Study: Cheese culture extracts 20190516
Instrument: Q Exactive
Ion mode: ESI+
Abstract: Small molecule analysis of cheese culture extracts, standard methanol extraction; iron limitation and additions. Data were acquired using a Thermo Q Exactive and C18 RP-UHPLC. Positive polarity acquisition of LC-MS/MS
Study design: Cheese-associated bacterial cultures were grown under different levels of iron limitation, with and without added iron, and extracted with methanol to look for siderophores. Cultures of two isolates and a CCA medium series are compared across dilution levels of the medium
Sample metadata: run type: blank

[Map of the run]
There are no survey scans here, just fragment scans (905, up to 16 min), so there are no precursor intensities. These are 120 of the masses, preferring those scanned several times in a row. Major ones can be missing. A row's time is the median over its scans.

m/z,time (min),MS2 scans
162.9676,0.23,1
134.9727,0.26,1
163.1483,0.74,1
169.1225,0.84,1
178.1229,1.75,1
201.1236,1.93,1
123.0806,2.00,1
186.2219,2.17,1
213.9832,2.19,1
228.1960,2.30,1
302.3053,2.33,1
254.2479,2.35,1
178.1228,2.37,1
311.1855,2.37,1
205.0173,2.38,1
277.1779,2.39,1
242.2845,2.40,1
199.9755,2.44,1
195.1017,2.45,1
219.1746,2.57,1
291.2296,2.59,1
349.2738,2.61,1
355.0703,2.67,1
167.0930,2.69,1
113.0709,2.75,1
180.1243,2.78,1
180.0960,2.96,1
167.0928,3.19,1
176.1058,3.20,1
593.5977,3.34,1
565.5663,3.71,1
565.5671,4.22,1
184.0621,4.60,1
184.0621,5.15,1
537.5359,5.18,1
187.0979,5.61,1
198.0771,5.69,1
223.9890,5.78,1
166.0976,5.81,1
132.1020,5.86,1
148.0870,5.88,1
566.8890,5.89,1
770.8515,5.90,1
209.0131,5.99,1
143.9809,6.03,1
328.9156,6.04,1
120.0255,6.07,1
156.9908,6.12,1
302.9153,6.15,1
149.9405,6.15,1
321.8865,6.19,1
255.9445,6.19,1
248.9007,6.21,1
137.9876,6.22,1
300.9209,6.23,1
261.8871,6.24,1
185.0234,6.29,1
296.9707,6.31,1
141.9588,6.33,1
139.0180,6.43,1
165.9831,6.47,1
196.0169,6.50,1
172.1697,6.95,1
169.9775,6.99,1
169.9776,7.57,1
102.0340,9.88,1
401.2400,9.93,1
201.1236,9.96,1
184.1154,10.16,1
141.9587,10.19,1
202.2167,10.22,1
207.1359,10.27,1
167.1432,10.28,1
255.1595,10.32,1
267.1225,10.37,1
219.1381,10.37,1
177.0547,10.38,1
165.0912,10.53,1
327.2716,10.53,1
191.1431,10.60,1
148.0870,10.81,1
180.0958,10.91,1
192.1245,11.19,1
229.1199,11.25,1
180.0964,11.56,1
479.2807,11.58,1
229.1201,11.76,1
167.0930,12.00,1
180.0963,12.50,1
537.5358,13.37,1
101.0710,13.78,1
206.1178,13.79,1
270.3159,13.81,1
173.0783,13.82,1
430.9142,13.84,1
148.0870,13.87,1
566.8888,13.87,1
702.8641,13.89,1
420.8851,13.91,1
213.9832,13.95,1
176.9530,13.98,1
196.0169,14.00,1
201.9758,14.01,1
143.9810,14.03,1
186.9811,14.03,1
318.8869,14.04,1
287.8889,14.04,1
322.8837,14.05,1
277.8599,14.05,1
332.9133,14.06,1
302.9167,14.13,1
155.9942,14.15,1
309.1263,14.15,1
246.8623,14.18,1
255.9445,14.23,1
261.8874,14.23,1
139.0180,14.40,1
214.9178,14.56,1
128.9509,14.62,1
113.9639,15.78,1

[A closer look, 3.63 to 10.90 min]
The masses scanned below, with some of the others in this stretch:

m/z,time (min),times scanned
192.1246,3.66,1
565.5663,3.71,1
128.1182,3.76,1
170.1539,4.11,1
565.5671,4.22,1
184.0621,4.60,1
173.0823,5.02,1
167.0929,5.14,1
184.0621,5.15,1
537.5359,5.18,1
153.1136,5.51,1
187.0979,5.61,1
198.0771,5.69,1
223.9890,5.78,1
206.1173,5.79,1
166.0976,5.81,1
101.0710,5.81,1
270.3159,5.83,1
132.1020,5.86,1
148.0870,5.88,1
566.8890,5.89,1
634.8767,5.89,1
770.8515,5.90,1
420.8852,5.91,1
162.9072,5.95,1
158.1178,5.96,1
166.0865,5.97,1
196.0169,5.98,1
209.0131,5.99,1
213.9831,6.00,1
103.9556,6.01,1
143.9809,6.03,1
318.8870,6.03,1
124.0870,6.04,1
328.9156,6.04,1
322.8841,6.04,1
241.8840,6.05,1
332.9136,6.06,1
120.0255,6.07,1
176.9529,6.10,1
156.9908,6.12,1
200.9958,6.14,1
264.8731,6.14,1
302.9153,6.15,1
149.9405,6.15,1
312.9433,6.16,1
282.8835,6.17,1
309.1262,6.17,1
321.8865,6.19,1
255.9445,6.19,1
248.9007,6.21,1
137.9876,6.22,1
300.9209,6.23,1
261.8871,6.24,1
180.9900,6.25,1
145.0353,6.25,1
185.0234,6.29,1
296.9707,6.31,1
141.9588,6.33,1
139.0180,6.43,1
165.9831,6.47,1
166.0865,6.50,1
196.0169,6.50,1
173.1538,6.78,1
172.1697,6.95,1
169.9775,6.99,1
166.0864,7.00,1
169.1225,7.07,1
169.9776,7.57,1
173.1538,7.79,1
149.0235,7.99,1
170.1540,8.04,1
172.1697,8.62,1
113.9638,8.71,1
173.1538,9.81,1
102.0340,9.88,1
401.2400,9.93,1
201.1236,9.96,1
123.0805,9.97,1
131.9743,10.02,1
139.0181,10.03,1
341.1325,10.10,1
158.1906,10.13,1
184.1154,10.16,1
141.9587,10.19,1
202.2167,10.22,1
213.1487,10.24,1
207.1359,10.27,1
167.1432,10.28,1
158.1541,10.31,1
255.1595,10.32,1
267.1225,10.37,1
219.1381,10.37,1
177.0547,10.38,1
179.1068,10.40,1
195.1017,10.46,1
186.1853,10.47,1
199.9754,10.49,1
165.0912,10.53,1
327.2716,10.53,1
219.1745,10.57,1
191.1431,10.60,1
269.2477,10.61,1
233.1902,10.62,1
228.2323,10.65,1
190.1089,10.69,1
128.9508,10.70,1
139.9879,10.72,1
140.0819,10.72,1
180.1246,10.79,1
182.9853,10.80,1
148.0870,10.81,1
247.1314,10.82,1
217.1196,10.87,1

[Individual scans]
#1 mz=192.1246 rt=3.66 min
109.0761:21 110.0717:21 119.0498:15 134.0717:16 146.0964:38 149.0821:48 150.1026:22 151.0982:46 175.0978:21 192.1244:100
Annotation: Best ion formula, uncertain: C9H14N5+. Confidence 0.78.
Fragment ions: 109.0761 = C6H9N2+ loss of C3H5N3 | 110.0717 = C5H8N3+ loss of C4H6N2 | 134.0717 = C7H8N3+ loss of C2H6N2 | 149.0821 = C7H9N4+ loss of C2H5N | 150.1026 = C8H12N3+ loss of CH2N2 | 151.0982 = C7H11N4+ loss of C2H3N | 175.0978 = C9H11N4+ loss of NH3 | 192.1244 = C9H14N5+ (precursor)

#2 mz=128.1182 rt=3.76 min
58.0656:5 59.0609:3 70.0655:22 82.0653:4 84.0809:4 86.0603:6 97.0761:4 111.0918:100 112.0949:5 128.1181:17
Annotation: Level 3: related to the [M+H]+ ion of 1-Methylhistamine, Cn1cnc(CCN)c1, with +H2 (+2.0157 Da). (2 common, 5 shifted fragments) Likely C6H13N3, observed as [M+H]+. The link is tentative.
Fragment ions: 58.0656 = C3H8N+ loss of C3H6N2 | 70.0655 = C4H8N+ loss of C2H6N2 | 82.0653 = C5H8N+ loss of CH6N2 | 84.0809 = C5H10N+ loss of CH4N2 | 97.0761 = C5H9N2+ loss of CH5N | 111.0918 = C6H11N2+ loss of NH3 | 128.1181 = C6H14N3+ (precursor)

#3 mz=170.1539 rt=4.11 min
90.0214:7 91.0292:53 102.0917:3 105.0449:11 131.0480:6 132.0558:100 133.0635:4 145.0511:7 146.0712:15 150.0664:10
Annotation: Best ion formula, uncertain: C10H20NO+. Much of the strong signal is not assigned to this ion.

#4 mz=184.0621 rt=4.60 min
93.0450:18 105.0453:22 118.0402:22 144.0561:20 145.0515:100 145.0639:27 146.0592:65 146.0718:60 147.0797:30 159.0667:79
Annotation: By mass alone: 105.0453 C6H5N2+, 93.0450 C5H5N2+. Formula: undetermined. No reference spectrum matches.

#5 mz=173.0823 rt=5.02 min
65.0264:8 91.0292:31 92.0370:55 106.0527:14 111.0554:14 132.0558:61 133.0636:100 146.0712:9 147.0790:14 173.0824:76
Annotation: Best ion formula, uncertain: C9H9N4+. This spectrum alone may not be enough to confirm it. Confidence 0.84.
Fragment ions: 91.0292 = C5H3N2+ loss of C4H6N2 | 92.0370 = C5H4N2+• | 106.0527 = C6H6N2+• | 132.0558 = C7H6N3+ loss of C2H3N | 133.0636 = C7H7N3+• | 146.0712 = C8H8N3+ loss of HCN | 147.0790 = C8H9N3+• | 173.0824 = C9H9N4+ (precursor)

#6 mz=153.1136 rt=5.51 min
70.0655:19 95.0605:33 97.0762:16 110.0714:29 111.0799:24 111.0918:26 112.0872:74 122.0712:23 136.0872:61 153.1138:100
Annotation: Composition C7H13N4+; not identified further. This scan alone may not settle the call. Confidence 0.96.
Fragment ions: 70.0655 = C4H8N+ loss of C3H5N3 | 95.0605 = C5H7N2+ loss of C2H6N2 | 97.0762 = C5H9N2+ loss of C2H4N2 | 110.0714 = C5H8N3+ loss of C2H5N | 111.0918 = C6H11N2+ loss of CH2N2 | 112.0872 = C5H10N3+ loss of C2H3N | 122.0712 = C6H8N3+ loss of CH5N | 136.0872 = C7H10N3+ loss of NH3 | 153.1138 = C7H13N4+ (precursor)

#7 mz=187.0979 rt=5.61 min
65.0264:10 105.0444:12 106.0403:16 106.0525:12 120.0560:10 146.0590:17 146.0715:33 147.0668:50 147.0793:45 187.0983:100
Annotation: Best ion formula, uncertain: C10H11N4+. Confidence 0.65.
Fragment ions: 65.0264 = C4H3N+• | 105.0444 = C6H5N2+ loss of C4H6N2 | 106.0403 = C5H4N3+ loss of C5H7N | 106.0525 = C6H6N2+• | 120.0560 = C6H6N3+ loss of C4H5N | 146.0590 = C7H6N4+• | 146.0715 = C8H8N3+ loss of C2H3N | 147.0668 = C7H7N4+ loss of C3H4 | 147.0793 = C8H9N3+• | 187.0983 = C10H11N4+ (precursor)

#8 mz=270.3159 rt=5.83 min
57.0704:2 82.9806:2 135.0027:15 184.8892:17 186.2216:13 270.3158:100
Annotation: Composition C18H40N+; not identified further.

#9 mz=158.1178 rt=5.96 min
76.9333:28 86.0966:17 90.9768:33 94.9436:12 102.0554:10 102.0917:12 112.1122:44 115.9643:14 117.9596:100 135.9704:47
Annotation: Best ion formula, uncertain: C8H16NO2+. Much of the strong signal is not assigned to this ion.

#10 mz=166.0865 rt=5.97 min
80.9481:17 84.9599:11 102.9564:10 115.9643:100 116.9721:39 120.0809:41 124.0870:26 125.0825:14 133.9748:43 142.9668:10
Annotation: Best ion formula, uncertain: C9H12NO2+. This spectrum alone may not be enough to confirm it. Much of the strong signal is not assigned to this ion.

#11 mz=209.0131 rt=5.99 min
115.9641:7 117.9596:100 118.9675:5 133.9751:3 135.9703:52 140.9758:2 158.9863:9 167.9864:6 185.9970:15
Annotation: Reads as inorganic or metal-containing ion. Confidence 0.80.

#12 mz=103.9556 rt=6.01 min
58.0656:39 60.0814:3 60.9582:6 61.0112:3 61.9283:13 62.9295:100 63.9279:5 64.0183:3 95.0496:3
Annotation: Reads as inorganic or metal-containing ion. Confidence 0.80.

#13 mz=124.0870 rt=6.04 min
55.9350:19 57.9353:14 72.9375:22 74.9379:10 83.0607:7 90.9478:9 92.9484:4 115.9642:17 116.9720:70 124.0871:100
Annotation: Reads as inorganic or metal-containing ion. Confidence 0.80.

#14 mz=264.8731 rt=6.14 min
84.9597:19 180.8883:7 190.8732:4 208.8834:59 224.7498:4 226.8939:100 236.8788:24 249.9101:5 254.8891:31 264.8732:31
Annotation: Reads as inorganic or metal-containing ion. Confidence 0.80.

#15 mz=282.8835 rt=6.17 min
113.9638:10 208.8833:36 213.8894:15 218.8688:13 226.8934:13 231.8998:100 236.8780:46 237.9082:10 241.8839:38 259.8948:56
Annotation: Reads as inorganic or metal-containing ion. Confidence 0.80.

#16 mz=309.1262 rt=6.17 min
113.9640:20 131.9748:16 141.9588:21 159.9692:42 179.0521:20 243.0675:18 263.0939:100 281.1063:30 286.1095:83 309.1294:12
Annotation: Likely iron adduct ion: FeC14H25N2O2+. Confidence 0.58.

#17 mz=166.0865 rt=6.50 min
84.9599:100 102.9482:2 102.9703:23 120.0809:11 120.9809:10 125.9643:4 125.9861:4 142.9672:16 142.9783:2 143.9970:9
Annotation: Composition C9H12NO2+; not identified further. Much of the strong signal is not assigned to this ion.

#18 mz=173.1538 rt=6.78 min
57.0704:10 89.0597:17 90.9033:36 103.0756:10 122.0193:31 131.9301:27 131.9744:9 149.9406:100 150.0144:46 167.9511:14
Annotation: C10H21O2+; most likely C10H20O2 as [M+H]+. No structure assigned. Much of the strong signal is not assigned to this ion.

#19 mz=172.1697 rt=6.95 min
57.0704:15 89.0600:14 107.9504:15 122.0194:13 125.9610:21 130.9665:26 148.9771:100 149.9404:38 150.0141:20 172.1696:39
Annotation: Composition C10H22NO+; not identified further. Much of the strong signal is not assigned to this ion.

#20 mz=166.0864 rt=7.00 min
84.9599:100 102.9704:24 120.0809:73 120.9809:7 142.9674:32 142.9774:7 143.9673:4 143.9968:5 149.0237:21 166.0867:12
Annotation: Composition C9H12NO2+; not identified further. Much of the strong signal is not assigned to this ion.

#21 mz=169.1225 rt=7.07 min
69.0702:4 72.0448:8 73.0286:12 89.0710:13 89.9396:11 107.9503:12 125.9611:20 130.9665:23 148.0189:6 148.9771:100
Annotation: By mass alone: 73.0286 C3H5O2+. Formula: undetermined. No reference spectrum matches.

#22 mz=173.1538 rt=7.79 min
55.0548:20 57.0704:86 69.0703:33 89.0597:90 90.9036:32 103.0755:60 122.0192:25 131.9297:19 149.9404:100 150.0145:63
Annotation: Composition C10H21O2+; not identified further. Confidence 1.00.
Fragment ions: 55.0548 = C4H7+ | 57.0704 = C4H9+ | 69.0703 = C5H9+ | 103.0755 = C5H11O2+ loss of C5H10

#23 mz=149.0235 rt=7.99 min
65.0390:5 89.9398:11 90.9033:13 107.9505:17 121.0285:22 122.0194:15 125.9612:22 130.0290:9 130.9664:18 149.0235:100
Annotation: Reads as inorganic or metal-containing ion. Confidence 0.80.

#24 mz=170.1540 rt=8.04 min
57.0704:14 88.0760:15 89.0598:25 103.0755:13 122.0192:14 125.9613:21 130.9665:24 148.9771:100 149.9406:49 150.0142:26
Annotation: Best ion formula, uncertain: C10H20NO+. Much of the strong signal is not assigned to this ion.

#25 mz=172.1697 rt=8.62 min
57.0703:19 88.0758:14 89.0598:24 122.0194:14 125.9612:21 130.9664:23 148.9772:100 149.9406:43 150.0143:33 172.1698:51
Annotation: C10H22NO+; most likely C10H21NO as [M+H]+. No structure assigned. Much of the strong signal is not assigned to this ion.

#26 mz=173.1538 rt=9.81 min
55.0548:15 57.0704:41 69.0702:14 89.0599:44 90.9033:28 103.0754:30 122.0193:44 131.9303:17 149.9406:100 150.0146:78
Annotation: Best ion formula, uncertain: C10H21O2+. This spectrum alone may not be enough to confirm it. Much of the strong signal is not assigned to this ion.

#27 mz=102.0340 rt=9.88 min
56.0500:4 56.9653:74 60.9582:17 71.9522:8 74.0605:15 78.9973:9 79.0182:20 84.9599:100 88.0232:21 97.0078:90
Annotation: Formula: undetermined. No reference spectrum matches.

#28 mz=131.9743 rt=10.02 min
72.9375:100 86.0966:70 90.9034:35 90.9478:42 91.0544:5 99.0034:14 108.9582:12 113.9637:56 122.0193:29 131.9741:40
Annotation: Reads as inorganic or metal-containing ion. Confidence 0.80.

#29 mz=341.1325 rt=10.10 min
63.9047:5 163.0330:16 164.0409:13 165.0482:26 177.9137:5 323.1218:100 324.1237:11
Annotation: Best ion formula, uncertain: C19H21N2O2S+. Confidence 0.56.
Fragment ions: 163.0330 = C8H7N2S+ | 164.0409 = C8H8N2S+• | 165.0482 = C8H9N2S+ | 323.1218 = C19H19N2OS+ loss of H2O

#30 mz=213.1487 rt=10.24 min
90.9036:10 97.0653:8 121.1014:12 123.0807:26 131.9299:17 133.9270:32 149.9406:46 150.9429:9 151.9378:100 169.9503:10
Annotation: Reads as inorganic or metal-containing ion. This scan alone may not settle the call. Confidence 0.78.

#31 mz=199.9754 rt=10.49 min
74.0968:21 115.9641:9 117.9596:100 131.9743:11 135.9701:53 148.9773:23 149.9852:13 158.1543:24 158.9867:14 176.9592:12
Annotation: Reads as inorganic or metal-containing ion. Confidence 0.80.

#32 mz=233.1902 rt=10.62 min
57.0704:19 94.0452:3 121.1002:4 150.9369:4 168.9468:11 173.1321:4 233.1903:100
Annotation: By mass alone: 173.1321 C13H17+, 57.0704 C4H9+. Formula: undetermined. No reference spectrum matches.

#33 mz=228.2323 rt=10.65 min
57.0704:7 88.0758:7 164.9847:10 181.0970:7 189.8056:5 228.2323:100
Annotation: Best ion formula, uncertain: C14H30NO+.

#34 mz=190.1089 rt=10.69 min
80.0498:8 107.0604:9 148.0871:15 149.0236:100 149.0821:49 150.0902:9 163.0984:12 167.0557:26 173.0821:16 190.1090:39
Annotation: Best ion formula, uncertain: C9H12N5+.

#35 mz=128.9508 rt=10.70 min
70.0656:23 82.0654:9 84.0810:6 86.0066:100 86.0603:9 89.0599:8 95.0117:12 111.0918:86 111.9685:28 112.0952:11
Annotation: Formula: undetermined. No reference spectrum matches.

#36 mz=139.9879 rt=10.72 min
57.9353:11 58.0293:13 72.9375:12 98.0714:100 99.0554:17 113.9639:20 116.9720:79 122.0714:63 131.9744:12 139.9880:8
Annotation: Reads as inorganic or metal-containing ion. This scan alone may not settle the call. Confidence 0.78.

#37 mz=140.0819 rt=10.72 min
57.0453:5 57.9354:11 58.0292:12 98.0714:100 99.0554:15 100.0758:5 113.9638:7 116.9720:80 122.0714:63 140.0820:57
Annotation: C6H10N3O+; most likely C6H9N3O as [M+H]+. No structure assigned. Confidence 0.84.
Fragment ions: 57.0453 = C2H5N2+ loss of C4H5NO | 58.0292 = C2H4NO+ loss of C4H6N2 | 98.0714 = C4H8N3+ loss of C2H2O | 99.0554 = C4H7N2O+ loss of C2H3N | 100.0758 = C5H10NO+ loss of CN2 | 122.0714 = C6H8N3+ loss of H2O | 140.0820 = C6H10N3O+ (precursor)

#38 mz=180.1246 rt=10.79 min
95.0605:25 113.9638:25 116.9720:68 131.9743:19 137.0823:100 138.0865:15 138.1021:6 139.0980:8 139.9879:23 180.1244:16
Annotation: Composition C8H14N5+; not identified further.

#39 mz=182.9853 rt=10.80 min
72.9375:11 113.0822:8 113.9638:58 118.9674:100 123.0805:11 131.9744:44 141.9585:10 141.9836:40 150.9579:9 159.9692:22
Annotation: Reads as inorganic or metal-containing ion. Confidence 0.80.

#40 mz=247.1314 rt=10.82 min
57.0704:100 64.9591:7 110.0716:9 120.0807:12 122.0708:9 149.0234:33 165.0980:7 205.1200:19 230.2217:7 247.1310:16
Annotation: Neutral losses: C2H2O to 205.1200. By mass alone: 110.0716 C5H8N3+, 57.0704 C4H9+. Formula: undetermined. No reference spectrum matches.

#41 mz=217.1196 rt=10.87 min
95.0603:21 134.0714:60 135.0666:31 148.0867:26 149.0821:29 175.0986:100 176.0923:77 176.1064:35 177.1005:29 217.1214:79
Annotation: Best ion formula, uncertain: C10H13N6+. Confidence 0.74.
Fragment ions: 95.0603 = C5H7N2+ | 134.0714 = C7H8N3+ loss of C3H5N3 | 135.0666 = C6H7N4+ loss of C4H6N2 | 148.0867 = C8H10N3+ loss of C2H3N3 | 149.0821 = C7H9N4+ loss of C3H4N2 | 175.0986 = C9H11N4+ loss of CH2N2 | 176.0923 = C8H10N5+ loss of C2H3N | 176.1064 = C9H12N4+• | 217.1214 = C10H13N6+ (precursor)

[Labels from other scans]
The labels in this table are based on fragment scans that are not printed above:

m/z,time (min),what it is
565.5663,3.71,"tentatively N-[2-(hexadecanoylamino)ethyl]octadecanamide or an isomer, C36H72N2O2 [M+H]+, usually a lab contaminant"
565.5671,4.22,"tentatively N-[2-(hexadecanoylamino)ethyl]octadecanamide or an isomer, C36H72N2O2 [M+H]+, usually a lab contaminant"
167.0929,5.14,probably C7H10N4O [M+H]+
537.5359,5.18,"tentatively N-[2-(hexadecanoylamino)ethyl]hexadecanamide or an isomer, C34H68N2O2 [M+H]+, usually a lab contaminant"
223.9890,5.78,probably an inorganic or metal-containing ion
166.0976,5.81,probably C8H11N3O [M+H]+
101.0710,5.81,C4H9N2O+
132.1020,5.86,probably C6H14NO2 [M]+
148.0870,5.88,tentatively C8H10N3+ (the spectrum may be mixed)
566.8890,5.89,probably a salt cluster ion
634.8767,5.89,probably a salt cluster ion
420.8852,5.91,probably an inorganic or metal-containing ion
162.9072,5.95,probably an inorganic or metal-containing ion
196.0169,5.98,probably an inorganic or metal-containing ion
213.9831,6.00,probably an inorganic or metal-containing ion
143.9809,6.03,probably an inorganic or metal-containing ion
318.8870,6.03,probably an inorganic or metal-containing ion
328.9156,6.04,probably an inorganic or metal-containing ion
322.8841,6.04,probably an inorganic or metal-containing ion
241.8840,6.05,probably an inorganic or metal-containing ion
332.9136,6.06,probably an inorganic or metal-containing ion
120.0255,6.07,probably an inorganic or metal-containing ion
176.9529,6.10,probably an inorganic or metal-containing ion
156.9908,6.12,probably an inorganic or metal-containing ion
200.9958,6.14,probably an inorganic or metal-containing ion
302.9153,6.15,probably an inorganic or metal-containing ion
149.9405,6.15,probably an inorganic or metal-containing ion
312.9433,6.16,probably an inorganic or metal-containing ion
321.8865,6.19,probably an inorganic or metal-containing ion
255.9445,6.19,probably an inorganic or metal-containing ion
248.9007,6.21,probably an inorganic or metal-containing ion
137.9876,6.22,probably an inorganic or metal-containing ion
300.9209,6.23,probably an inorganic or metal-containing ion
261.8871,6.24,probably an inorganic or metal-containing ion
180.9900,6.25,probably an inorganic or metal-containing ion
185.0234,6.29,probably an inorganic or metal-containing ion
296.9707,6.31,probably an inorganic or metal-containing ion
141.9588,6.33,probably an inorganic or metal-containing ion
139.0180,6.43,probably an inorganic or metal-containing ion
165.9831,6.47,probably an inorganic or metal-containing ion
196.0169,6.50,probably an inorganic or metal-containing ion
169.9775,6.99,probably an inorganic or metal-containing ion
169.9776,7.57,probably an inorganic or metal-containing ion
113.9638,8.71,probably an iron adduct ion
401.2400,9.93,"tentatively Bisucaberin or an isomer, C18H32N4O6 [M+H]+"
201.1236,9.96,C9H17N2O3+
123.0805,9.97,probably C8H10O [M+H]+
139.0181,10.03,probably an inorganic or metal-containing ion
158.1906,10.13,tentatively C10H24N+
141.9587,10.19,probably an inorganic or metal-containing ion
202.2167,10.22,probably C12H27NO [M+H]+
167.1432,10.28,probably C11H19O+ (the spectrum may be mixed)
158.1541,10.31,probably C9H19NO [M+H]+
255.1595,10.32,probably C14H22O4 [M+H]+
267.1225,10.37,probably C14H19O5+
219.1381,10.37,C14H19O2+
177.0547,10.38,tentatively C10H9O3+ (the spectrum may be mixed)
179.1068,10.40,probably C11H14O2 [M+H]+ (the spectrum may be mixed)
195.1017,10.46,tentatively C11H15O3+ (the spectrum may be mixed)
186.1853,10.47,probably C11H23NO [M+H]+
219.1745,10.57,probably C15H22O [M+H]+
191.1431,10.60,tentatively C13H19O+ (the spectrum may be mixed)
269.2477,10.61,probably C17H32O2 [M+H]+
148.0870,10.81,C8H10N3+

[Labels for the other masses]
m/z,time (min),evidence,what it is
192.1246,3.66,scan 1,tentatively C9H14N5+
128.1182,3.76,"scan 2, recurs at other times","probably C6H13N3 [M+H]+ (perhaps background, or a peak's tail)"
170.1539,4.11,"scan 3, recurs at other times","tentatively C10H20NO+ (the spectrum may be mixed) (perhaps background, or a peak's tail)"
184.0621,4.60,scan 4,unassigned
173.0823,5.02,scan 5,tentatively C9H9N4+
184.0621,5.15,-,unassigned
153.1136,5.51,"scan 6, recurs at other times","probably C7H13N4+ (perhaps background, or a peak's tail)"
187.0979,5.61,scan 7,tentatively C10H11N4+
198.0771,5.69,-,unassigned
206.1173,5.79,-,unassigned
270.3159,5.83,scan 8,probably C18H40N+
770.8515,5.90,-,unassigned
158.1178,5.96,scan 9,tentatively C8H16NO2+ (the spectrum may be mixed)
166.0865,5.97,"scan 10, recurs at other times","tentatively C9H12NO2+ (the spectrum may be mixed) (perhaps background, or a peak's tail)"
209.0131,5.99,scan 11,probably an inorganic or metal-containing ion
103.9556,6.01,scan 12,probably an inorganic or metal-containing ion
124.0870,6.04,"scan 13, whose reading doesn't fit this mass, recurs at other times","unassigned (perhaps background, or a peak's tail)"
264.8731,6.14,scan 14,probably an inorganic or metal-containing ion
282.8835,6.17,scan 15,probably an inorganic or metal-containing ion
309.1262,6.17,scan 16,probably an iron adduct ion
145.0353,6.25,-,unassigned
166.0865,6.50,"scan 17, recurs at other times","probably C9H12NO2+ (the spectrum may be mixed) (perhaps background, or a peak's tail)"
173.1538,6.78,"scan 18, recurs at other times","probably C10H20O2 [M+H]+ (the spectrum may be mixed) (perhaps background, or a peak's tail)"
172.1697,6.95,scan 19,probably C10H22NO+ (the spectrum may be mixed)
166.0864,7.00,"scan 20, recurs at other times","probably C9H12NO2+ (the spectrum may be mixed) (perhaps background, or a peak's tail)"
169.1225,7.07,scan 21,unassigned
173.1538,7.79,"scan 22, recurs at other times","C10H21O2+ (perhaps background, or a peak's tail)"
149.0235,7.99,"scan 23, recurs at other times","probably an inorganic or metal-containing ion (perhaps background, or a peak's tail)"
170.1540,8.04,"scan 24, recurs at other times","tentatively C10H20NO+ (the spectrum may be mixed) (perhaps background, or a peak's tail)"
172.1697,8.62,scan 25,probably C10H21NO [M+H]+ (the spectrum may be mixed)
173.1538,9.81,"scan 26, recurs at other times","tentatively C10H21O2+ (the spectrum may be mixed) (perhaps background, or a peak's tail)"
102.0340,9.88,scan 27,unassigned
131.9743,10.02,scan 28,probably an inorganic or metal-containing ion
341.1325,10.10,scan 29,tentatively C19H21N2O2S+
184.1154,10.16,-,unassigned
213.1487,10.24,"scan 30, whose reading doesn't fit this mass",unassigned
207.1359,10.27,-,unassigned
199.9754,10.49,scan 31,probably an inorganic or metal-containing ion
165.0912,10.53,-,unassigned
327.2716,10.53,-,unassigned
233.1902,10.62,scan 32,unassigned
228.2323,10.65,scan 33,tentatively C14H30NO+
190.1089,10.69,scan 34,tentatively C9H12N5+
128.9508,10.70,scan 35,unassigned
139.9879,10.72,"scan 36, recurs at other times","probably an inorganic or metal-containing ion (perhaps background, or a peak's tail)"
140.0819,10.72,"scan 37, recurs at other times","probably C6H9N3O [M+H]+ (perhaps background, or a peak's tail)"
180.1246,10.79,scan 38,probably C8H14N5+
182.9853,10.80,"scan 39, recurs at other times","probably an inorganic or metal-containing ion (perhaps background, or a peak's tail)"
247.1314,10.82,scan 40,unassigned
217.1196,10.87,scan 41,tentatively C10H13N6+